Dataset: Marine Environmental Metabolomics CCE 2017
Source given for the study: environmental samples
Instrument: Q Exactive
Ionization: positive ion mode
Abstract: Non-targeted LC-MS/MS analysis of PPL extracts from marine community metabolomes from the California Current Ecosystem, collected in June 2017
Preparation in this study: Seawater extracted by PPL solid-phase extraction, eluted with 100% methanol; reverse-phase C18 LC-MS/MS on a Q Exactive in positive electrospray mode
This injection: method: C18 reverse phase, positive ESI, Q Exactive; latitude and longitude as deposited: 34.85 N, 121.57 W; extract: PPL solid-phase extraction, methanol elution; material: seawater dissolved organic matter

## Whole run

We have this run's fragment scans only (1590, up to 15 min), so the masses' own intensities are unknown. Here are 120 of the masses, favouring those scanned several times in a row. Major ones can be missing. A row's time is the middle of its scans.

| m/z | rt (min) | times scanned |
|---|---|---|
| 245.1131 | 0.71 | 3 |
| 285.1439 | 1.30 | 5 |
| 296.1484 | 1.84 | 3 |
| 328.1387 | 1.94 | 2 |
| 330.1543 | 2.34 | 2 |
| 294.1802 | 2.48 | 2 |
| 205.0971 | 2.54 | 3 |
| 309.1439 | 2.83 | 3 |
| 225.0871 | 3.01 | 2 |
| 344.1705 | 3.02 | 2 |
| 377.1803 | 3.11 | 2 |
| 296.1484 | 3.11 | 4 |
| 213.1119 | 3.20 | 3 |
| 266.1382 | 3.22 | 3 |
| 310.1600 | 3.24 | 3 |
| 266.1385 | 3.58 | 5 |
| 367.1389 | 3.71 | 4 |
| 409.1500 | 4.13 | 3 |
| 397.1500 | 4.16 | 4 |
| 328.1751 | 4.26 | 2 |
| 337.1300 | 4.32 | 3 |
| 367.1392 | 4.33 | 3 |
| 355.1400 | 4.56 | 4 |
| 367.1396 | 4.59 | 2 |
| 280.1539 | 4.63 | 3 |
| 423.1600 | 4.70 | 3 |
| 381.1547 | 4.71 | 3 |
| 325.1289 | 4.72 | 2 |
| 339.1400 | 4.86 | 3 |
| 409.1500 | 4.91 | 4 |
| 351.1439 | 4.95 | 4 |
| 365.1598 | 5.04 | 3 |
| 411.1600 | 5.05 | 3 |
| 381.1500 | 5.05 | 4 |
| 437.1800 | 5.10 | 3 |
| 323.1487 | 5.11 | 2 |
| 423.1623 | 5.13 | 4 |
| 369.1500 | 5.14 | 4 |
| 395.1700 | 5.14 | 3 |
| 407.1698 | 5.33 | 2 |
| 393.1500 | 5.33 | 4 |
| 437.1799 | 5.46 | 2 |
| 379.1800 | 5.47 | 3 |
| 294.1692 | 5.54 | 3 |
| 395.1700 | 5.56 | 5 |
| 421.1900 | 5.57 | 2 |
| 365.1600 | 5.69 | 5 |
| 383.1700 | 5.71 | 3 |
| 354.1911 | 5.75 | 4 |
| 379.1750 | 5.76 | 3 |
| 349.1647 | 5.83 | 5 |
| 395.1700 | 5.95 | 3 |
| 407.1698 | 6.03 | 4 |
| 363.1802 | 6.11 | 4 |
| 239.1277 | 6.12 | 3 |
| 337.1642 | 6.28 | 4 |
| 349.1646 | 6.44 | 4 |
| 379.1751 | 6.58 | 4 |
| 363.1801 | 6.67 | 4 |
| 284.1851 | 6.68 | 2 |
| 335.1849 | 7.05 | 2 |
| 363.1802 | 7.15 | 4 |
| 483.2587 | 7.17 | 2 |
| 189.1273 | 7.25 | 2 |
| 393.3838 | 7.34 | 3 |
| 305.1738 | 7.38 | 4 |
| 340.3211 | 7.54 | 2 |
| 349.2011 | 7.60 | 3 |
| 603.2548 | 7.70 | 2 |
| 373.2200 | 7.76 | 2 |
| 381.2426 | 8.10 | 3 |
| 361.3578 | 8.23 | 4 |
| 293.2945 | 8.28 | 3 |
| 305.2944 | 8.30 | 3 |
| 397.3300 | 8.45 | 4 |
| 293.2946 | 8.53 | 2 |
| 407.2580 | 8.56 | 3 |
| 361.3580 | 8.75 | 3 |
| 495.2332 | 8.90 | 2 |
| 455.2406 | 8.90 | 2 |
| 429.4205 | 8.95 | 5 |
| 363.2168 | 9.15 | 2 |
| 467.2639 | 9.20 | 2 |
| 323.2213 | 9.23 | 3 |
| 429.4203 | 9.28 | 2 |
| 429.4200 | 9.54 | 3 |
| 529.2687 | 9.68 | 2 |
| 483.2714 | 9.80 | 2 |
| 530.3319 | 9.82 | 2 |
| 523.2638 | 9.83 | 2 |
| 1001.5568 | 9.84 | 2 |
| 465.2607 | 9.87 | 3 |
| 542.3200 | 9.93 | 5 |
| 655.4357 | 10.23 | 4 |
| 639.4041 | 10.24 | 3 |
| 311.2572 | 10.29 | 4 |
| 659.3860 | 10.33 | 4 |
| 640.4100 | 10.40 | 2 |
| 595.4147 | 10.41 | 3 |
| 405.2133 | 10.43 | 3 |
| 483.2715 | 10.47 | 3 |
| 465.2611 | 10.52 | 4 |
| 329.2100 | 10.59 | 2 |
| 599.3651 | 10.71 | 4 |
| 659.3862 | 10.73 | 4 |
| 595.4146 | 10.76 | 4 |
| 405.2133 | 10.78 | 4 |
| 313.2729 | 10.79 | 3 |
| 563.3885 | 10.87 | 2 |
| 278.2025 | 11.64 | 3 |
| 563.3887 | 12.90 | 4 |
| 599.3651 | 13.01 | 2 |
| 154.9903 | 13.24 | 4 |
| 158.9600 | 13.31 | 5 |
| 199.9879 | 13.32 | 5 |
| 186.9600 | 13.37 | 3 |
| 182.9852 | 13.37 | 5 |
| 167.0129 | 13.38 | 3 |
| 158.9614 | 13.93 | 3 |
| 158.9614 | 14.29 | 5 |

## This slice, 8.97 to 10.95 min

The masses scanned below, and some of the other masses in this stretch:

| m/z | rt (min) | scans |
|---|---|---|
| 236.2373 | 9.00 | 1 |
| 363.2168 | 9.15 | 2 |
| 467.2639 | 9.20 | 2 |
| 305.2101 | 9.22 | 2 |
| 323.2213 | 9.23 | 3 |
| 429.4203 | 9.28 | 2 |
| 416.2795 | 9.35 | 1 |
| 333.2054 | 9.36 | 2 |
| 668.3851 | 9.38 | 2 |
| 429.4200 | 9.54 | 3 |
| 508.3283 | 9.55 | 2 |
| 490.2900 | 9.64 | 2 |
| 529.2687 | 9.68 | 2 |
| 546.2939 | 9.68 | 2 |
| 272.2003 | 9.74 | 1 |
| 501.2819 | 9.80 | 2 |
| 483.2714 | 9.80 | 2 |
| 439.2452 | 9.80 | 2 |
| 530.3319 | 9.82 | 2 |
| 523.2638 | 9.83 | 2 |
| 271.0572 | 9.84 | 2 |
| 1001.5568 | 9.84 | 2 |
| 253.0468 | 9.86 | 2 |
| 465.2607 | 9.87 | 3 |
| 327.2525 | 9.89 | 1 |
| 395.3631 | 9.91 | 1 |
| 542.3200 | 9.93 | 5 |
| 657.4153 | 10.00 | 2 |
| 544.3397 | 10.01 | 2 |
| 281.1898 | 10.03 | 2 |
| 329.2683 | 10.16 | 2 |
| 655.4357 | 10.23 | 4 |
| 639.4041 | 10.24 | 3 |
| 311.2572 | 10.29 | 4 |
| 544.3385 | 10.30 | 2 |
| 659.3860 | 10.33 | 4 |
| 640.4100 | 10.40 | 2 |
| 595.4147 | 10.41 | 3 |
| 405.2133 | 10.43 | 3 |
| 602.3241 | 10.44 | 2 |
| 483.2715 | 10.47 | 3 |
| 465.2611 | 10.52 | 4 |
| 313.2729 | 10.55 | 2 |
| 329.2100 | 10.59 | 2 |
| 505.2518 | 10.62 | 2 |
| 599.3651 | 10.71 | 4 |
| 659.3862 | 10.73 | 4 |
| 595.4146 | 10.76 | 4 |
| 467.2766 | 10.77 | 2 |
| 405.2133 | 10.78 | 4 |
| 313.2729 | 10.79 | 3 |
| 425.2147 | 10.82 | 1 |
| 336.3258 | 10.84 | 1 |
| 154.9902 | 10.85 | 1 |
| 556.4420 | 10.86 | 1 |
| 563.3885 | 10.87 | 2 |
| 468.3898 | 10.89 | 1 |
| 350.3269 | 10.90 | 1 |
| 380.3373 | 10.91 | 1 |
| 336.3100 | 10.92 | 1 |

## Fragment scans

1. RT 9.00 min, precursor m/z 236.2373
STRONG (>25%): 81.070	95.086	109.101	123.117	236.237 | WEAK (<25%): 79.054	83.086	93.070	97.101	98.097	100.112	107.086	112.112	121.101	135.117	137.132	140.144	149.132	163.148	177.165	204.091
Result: Likely formula C16H29N ([M+H]+, ion C16H30N+). (p = 0.77).
Fragment ions: 236.237 precursor | 163.148 C12H19+ (loss of C4H11N) | 149.132 C11H17+ (loss of C5H13N) | 140.144 C9H18N+ (loss of C7H12) | 137.132 C10H17+ (loss of C6H13N) | 135.117 C10H15+ | 123.117 C9H15+ | 121.101 C9H13+ | 109.101 C8H13+ | 107.086 C8H11+ | 100.112 C6H14N+ | 98.097 C6H12N+ | 97.101 C7H13+ | 95.086 C7H11+ | 93.070 C7H9+ | 83.086 C6H11+ | 81.070 C6H9+ | 79.054 C6H7+
Ranked candidates for C16H29N [M+H]+: CCCCC=CC=CC=CCCCCCCN (in silico) 0.12 | none of these 0.88

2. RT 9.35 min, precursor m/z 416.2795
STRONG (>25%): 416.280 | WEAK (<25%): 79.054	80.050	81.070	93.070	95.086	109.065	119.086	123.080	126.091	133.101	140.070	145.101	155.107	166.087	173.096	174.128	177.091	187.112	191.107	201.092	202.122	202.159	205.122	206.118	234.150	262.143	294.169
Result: Likely formula C25H37NO4 ([M+H]+, ion C25H38NO4+). (p = 0.84).
Fragment ions: 416.280 precursor | 294.169 C16H24NO4+ | 262.143 C15H20NO3+ | 234.150 C14H20NO2+ | 206.118 C12H16NO2+ | 205.122 C13H17O2+ | 202.159 C14H20N+ | 202.122 C13H16NO+ | 201.092 C13H13O2+ | 191.107 C12H15O2+ | 187.112 C13H15O+ | 177.091 C11H13O2+ | 174.128 C12H16N+ | 173.096 C12H13O+ | 166.087 C9H12NO2+ | 155.107 C9H15O2+ | 140.070 C7H10NO2+ | 126.091 C7H12NO+ | 123.080 C8H11O+ | 119.086 C9H11+ | 109.065 C7H9O+ | 95.086 C7H11+ | 93.070 C7H9+ | 81.070 C6H9+ | 80.050 C5H6N+ | 79.054 C6H7+

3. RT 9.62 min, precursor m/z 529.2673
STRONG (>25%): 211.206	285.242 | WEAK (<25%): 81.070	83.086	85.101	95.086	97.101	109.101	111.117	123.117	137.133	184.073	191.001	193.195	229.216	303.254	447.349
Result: Likely the lipid SQMG 14:0 (C23H44O11S, [M+H]+). (p = 0.83).
Fragment ions: 285.242 C17H33O3+ | 229.216 C14H29O2+ | 211.206 C14H27O+ | 123.117 C9H15+ | 111.117 C8H15+ | 109.101 C8H13+ | 97.101 C7H13+ | 95.086 C7H11+ | 85.101 C6H13+ | 83.086 C6H11+ | 81.070 C6H9+

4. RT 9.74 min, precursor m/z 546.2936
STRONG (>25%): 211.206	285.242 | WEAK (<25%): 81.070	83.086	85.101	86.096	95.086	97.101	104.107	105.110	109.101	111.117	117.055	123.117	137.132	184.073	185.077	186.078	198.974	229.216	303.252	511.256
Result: Appears at about the same time as scan 3, and the two masses fit one molecule, C23H44O11S, as [M+H]+ there and [M+NH4]+ here. Tentatively the lipid SQMG 14:0 (C23H44O11S, [M+NH4]+). (p = 0.66).
Fragment ions: 303.252 C17H35O4+ | 285.242 C17H33O3+ | 229.216 C14H29O2+ | 211.206 C14H27O+ | 123.117 C9H15+ | 109.101 C8H13+ | 97.101 C7H13+ | 95.086 C7H11+ | 85.101 C6H13+ | 81.070 C6H9+

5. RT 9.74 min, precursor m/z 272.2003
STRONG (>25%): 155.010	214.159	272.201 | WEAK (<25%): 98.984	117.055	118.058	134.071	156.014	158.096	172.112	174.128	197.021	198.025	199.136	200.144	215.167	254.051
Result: Ion formula probably C18H26NO+. This scan alone may not settle the call.

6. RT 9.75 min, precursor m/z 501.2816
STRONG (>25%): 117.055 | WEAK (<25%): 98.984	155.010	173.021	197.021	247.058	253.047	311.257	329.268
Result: Tentatively the lipid LPG 16:0;O (C22H45O10P, [M+H]+). (p = 0.63).
Fragment ions: 329.268 C19H37O4+ | 311.257 C19H35O3+ | 253.047 C8H14O7P+ | 197.021 C5H10O6P+ | 173.021 C3H10O6P+ | 155.010 C3H8O5P+ | 117.055 C5H9O3+ | 98.984 H4O4P+

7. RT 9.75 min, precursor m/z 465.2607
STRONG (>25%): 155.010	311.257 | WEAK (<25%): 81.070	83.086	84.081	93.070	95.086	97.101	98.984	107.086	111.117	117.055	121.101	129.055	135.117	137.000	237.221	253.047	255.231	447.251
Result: Ion formula probably C22H42O8P+. (p = 0.81).
Fragment ions: 447.251 C22H40O7P+ (loss of H2O) | 311.257 C19H35O3+ | 253.047 C8H14O7P+ | 237.221 C16H29O+ | 155.010 C3H8O5P+ | 137.000 C3H6O4P+ | 135.117 C10H15+ | 121.101 C9H13+ | 117.055 C5H9O3+ | 98.984 H4O4P+ | 97.101 C7H13+ | 95.086 C7H11+ | 83.086 C6H11+ | 81.070 C6H9+

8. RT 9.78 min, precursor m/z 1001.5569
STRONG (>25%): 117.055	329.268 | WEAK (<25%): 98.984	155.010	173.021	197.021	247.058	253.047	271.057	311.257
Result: Appears at about the same time as scan 6, and together they fit one molecule, C22H45O10P, as [M+H]+ there and [2M+H]+ here. The ion is then C44H91O20P2+.
Fragment ions: 329.268 C19H37O4+ | 311.257 C19H35O3+ | 253.047 C8H14O7P+ | 247.058 C6H16O8P+ | 197.021 C5H10O6P+ | 173.021 C3H10O6P+ | 155.010 C3H8O5P+ | 117.055 C5H9O3+ | 98.984 H4O4P+

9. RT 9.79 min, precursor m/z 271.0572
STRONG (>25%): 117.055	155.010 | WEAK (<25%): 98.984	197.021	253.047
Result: Formula candidates: C8H16O8P+ 0.74; C13H12NaO5+ 0.23. Assuming C8H16O8P+: fragment formulas: 253.047 C8H14O7P+, 197.021 C5H10O6P+, 155.010 C3H8O5P+, 117.055 C5H9O3+, 98.984 H4O4P+.

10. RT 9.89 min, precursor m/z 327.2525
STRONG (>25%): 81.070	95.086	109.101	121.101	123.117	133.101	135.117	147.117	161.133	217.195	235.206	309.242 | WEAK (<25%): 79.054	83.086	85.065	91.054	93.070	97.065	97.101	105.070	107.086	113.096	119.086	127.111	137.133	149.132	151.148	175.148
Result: Tentatively the lipid MG 16:2 (C19H34O4, [M+H]+). (p = 0.68).
Fragment ions: 309.242 C19H33O3+ (loss of H2O) | 235.206 C16H27O+ (loss of C3H8O3) | 217.195 C16H25+ | 175.148 C13H19+ | 161.133 C12H17+ | 151.148 C11H19+ | 149.132 C11H17+ | 147.117 C11H15+ | 137.133 C10H17+ | 135.117 C10H15+ | 127.111 C8H15O+ | 123.117 C9H15+ | 121.101 C9H13+ | 119.086 C9H11+ | 113.096 C7H13O+ | 109.101 C8H13+ | 107.086 C8H11+ | 105.070 C8H9+ | 97.101 C7H13+ | 97.065 C6H9O+ | 95.086 C7H11+ | 93.070 C7H9+ | 91.054 C7H7+ | 85.065 C5H9O+ | 83.086 C6H11+ | 81.070 C6H9+ | 79.054 C6H7+

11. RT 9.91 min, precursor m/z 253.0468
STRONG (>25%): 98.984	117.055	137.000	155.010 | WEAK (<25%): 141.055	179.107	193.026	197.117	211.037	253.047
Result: Formula candidates: C8H14O7P+ 0.62; C13H10NaO4+ 0.29. Top candidate: [M+H]+ of C8H13O7P. Assuming C8H14O7P+: peaks explained: 193.026 C6H10O5P+, 155.010 C3H8O5P+, 141.055 C7H9O3+, 137.000 C3H6O4P+, 117.055 C5H9O3+, 98.984 H4O4P+.

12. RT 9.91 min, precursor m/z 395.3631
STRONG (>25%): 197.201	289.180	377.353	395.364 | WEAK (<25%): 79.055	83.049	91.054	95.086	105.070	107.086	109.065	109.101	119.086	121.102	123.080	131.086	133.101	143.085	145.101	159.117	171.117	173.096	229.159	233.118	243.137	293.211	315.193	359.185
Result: Ion formula probably C24H47N2O2+. This scan alone may not settle the call. (p = 0.76).
Fragment ions: 395.364 precursor | 377.353 C24H45N2O+ (loss of H2O) | 197.201 C12H25N2+ | 173.096 C12H13O+ | 171.117 C13H15+ | 159.117 C12H15+ | 143.085 C11H11+ | 131.086 C10H11+ | 123.080 C8H11O+ | 121.102 C9H13+ | 119.086 C9H11+ | 109.101 C8H13+ | 109.065 C7H9O+ | 107.086 C8H11+ | 105.070 C8H9+ | 95.086 C7H11+ | 91.054 C7H7+ | 83.049 C5H7O+ | 79.055 C6H7+
Ranked candidates for C24H46N2O2 [M+H]+: 1,14-diazacyclohexacosane-2,15-dione, O=C1CCCCCCCCCCCNC(=O)CCCCCCCCCCCN1 0.25 | none of these 0.75

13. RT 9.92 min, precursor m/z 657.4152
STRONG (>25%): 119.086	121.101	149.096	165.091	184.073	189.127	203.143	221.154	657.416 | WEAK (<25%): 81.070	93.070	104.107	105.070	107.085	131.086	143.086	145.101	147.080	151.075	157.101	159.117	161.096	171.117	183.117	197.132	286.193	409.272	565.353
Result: By mass alone: 171.117 C13H15+, 159.117 C12H15+, 157.101 C12H13+, 149.096 C10H13O+, 143.086 C11H11+, 131.086 C10H11+, 121.101 C9H13+, 119.086 C9H11+, 107.085 C8H11+, 105.070 C8H9+, 104.107 C5H14NO+, 93.070 C7H9+, 81.070 C6H9+. Often a marker: 104.107 (choline); isomers are possible.

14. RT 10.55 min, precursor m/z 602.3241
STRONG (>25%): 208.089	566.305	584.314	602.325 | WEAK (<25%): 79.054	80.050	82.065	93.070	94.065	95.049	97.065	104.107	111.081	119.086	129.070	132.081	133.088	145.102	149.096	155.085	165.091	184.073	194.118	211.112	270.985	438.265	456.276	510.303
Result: Formula candidates: C40H44NO4+ 0.51; C32H48N3O6S+ 0.13; C38H45NNaO4+ 0.11. Assuming C40H44NO4+: assigned product ions: 584.314 C40H42NO3+, 566.305 C40H40NO2+, 438.265 C27H36NO4+, 194.118 C11H16NO2+, 165.091 C10H13O2+, 155.085 C12H11+, 132.081 C9H10N+, 129.070 C10H9+, 97.065 C6H9O+, 82.065 C5H8N+, 80.050 C5H6N+. Precursor loses H2O to 584.314, 2 H2O to 566.305.

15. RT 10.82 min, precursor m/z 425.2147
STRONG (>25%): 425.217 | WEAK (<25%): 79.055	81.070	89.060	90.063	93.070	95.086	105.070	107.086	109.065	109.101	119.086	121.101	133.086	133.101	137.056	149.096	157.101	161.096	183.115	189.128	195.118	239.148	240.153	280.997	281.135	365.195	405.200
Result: Ion formula probably C20H34NaO8+. (p = 0.72).
Fragment ions: 425.217 precursor | 365.195 C20H29O6+ | 239.148 C10H23O6+ | 189.128 C13H17O+ | 161.096 C11H13O+ | 157.101 C12H13+ | 149.096 C10H13O+ | 121.101 C9H13+ | 119.086 C9H11+ | 109.101 C8H13+ | 109.065 C7H9O+ | 107.086 C8H11+ | 105.070 C8H9+ | 95.086 C7H11+ | 93.070 C7H9+ | 89.060 C4H9O2+ | 81.070 C6H9+ | 79.055 C6H7+

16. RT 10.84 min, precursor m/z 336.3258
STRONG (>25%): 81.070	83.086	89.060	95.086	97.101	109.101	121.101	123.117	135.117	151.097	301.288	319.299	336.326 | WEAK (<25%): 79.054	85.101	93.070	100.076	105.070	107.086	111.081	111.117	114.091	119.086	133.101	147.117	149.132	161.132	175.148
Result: Ion formula probably C22H42NO+. (p = 0.87).
Fragment ions: 336.326 precursor | 319.299 C22H39O+ (loss of NH3) | 301.288 C22H37+ (loss of H2O + NH3) | 175.148 C13H19+ | 161.132 C12H17+ | 149.132 C11H17+ | 147.117 C11H15+ | 135.117 C10H15+ | 123.117 C9H15+ | 121.101 C9H13+ | 119.086 C9H11+ | 114.091 C6H12NO+ | 111.117 C8H15+ | 111.081 C7H11O+ | 109.101 C8H13+ | 107.086 C8H11+ | 105.070 C8H9+ | 100.076 C5H10NO+ | 97.101 C7H13+ | 95.086 C7H11+ | 93.070 C7H9+ | 85.101 C6H13+ | 83.086 C6H11+ | 81.070 C6H9+ | 79.054 C6H7+

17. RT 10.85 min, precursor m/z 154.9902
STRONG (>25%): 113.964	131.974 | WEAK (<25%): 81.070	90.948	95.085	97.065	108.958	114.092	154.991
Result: Reads as iron adduct ion (FeC4H7N2O+). (p = 0.92)

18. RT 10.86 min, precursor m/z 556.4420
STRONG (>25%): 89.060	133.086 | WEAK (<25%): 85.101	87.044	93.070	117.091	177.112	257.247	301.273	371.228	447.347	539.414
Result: [M+NH4]+ of C28H58O9; a weak lead is Octaethylene glycol monododecyl ether, CCCCCCCCCCCCOCCOCCOCCOCCOCCOCCOCCOCCO or something close to it. (p = 0.58). Likely class: Organooxygen compounds.
Fragment ions: 539.414 C28H59O9+ (loss of NH3) | 371.228 C16H35O9+ | 301.273 C18H37O3+ | 257.247 C16H33O2+ | 177.112 C8H17O4+ | 117.091 C6H13O2+ | 89.060 C4H9O2+ | 87.044 C4H7O2+ | 85.101 C6H13+

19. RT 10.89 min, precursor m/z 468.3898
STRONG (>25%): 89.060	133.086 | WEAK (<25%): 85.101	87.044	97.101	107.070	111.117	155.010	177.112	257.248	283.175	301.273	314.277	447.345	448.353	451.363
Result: Likely formula C24H50O7 ([M+NH4]+, ion C24H54NO7+). (p = 0.81). Likely class: Organooxygen compounds.
Fragment ions: 451.363 C24H51O7+ (loss of NH3) | 283.175 C12H27O7+ | 257.248 C16H33O2+ | 97.101 C7H13+ | 87.044 C4H7O2+ | 85.101 C6H13+
Ranked candidates for C24H50O7 [M+NH4]+: Hexaethylene glycol monododecyl ether, CCCCCCCCCCCCOCCOCCOCCOCCOCCOCCO 0.38 | CCCCCCCCCCC(C)OCCOCCOCCOCCOCCOCCO (in silico) 0.05 | none of these 0.57

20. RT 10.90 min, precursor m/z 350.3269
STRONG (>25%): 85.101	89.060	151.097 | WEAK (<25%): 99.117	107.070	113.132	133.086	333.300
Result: [M+NH4]+ of C19H40O4; a weak lead is 2-[2-(2-tridecoxyethoxy)ethoxy]ethanol, CCCCCCCCCCCCCOCCOCCOCCO or something close to it. (p = 0.57). Likely class: Organooxygen compounds.
Fragment ions: 333.300 C19H41O4+ (loss of NH3) | 151.097 C6H15O4+ | 107.070 C4H11O3+ | 85.101 C6H13+

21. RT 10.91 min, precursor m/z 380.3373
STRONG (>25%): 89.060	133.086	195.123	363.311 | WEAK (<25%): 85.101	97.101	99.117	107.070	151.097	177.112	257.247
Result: [M+NH4]+ of C20H42O5; probably 3,6,9,12-Tetraoxatetracosan-1-ol, CCCCCCCCCCCCOCCOCCOCCOCCO or a near isomer. (p = 0.83). Likely class: Organooxygen compounds.
Fragment ions: 363.311 C20H43O5+ (loss of NH3) | 195.123 C8H19O5+ | 151.097 C6H15O4+ | 107.070 C4H11O3+ | 85.101 C6H13+

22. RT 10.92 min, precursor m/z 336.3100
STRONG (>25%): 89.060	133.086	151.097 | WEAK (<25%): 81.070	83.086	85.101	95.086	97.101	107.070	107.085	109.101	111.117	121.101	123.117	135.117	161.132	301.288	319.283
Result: [M+NH4]+ of C18H38O4; probably Triethylene Glycol Monododecyl Ether, CCCCCCCCCCCCOCCOCCOCCO or a near isomer. (p = 0.71).
Fragment ions: 151.097 C6H15O4+ | 109.101 C8H13+ | 107.070 C4H11O3+ | 97.101 C7H13+ | 95.086 C7H11+ | 85.101 C6H13+ | 83.086 C6H11+ | 81.070 C6H9+

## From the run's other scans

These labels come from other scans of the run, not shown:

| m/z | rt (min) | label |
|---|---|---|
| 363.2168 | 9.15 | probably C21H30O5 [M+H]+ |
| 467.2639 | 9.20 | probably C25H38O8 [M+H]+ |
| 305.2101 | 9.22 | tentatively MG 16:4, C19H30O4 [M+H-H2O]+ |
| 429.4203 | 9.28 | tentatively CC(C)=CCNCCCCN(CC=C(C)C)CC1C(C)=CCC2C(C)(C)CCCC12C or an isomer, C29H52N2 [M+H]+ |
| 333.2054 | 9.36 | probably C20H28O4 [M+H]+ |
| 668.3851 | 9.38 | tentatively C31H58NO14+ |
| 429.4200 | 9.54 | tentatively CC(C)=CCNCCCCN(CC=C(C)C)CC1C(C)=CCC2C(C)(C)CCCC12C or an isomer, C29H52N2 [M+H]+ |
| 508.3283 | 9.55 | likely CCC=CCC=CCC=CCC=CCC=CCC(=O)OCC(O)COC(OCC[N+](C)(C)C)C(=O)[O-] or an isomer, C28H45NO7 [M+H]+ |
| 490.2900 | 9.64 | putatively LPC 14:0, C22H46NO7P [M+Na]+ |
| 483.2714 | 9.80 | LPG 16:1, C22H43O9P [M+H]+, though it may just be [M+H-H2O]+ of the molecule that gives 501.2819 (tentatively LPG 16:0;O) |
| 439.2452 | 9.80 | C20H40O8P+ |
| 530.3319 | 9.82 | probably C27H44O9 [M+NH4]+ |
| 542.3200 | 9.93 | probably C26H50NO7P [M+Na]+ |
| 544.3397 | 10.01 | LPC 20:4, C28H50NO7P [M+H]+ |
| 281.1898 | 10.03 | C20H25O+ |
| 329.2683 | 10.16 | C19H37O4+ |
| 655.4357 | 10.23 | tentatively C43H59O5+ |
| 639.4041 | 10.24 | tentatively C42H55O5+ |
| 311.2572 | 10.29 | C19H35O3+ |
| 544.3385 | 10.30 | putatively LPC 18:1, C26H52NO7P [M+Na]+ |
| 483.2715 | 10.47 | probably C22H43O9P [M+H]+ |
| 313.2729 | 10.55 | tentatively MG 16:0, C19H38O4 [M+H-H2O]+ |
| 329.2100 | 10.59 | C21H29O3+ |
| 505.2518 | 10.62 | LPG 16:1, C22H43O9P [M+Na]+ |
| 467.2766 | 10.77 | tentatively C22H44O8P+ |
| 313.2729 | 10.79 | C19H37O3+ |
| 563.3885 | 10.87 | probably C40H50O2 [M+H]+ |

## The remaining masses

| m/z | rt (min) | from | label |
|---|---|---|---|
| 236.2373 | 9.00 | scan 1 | probably C16H29N [M+H]+ |
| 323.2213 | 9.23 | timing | probably [M+H]+ of the molecule that gives 305.2101 (tentatively MG 16:4) |
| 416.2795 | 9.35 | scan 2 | probably C25H37NO4 [M+H]+ |
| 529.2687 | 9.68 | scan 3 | likely SQMG 14:0, C23H44O11S [M+H]+ |
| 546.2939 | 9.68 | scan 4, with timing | probably [M+NH4]+ of the molecule that gives 529.2687 (likely SQMG 14:0) |
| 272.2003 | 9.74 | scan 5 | tentatively C18H26NO+ |
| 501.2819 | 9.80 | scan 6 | tentatively LPG 16:0;O, C22H45O10P [M+H]+ |
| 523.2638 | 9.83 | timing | probably [M+Na]+ of the molecule that gives 501.2819 (tentatively LPG 16:0;O) |
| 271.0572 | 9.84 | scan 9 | unlabelled |
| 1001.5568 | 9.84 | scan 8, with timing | probably [2M+H]+ of the molecule that gives 501.2819 (tentatively LPG 16:0;O) |
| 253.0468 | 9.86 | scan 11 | unlabelled |
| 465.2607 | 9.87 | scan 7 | tentatively C22H42O8P+ |
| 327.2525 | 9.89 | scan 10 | tentatively MG 16:2, C19H34O4 [M+H]+ |
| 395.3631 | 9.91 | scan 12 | tentatively C24H47N2O2+ |
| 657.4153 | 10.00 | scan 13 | unlabelled |
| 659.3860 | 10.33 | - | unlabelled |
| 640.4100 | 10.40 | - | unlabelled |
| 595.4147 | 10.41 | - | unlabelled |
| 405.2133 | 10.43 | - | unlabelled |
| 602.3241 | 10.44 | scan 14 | unlabelled |
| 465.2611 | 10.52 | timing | probably [M+H-H2O]+ of the molecule that gives 483.2715 (C22H43O9P) |
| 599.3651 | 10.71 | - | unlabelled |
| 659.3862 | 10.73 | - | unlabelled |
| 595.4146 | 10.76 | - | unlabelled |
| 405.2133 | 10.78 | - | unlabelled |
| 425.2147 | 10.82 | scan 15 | tentatively C20H34NaO8+ |
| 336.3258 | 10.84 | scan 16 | tentatively C22H42NO+ |
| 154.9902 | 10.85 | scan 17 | probably an iron adduct ion |
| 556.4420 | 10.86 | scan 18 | tentatively Octaethylene glycol monododecyl ether or an isomer, C28H58O9 [M+NH4]+, usually a lab contaminant |
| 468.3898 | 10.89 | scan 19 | probably C24H50O7 [M+NH4]+ |
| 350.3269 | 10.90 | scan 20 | tentatively 2-[2-(2-tridecoxyethoxy)ethoxy]ethanol or an isomer, C19H40O4 [M+NH4]+, usually a lab contaminant |
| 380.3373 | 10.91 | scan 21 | likely 3,6,9,12-Tetraoxatetracosan-1-ol or an isomer, C20H42O5 [M+NH4]+, usually a lab contaminant |
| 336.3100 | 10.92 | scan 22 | likely Triethylene Glycol Monododecyl Ether or an isomer, C18H38O4 [M+NH4]+, usually a lab contaminant |

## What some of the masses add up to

- At 9.22 min, 2 masses probably come from one molecule, tentatively MG 16:4 (C19H30O4): 305.2101 [M+H-H2O]+ and 323.2213 [M+H]+.
- At 9.68 min, 2 masses probably come from one molecule, likely SQMG 14:0 (C23H44O11S): 529.2687 [M+H]+ and 546.2939 [M+NH4]+.
- At 9.80 min, 3 masses probably come from one molecule, tentatively LPG 16:0;O (C22H45O10P): 501.2819 [M+H]+, 523.2638 [M+Na]+ and 1001.5568 [2M+H]+.
- At 10.47 min, 2 masses probably come from one molecule, C22H43O9P: 483.2715 [M+H]+ and 465.2611 [M+H-H2O]+.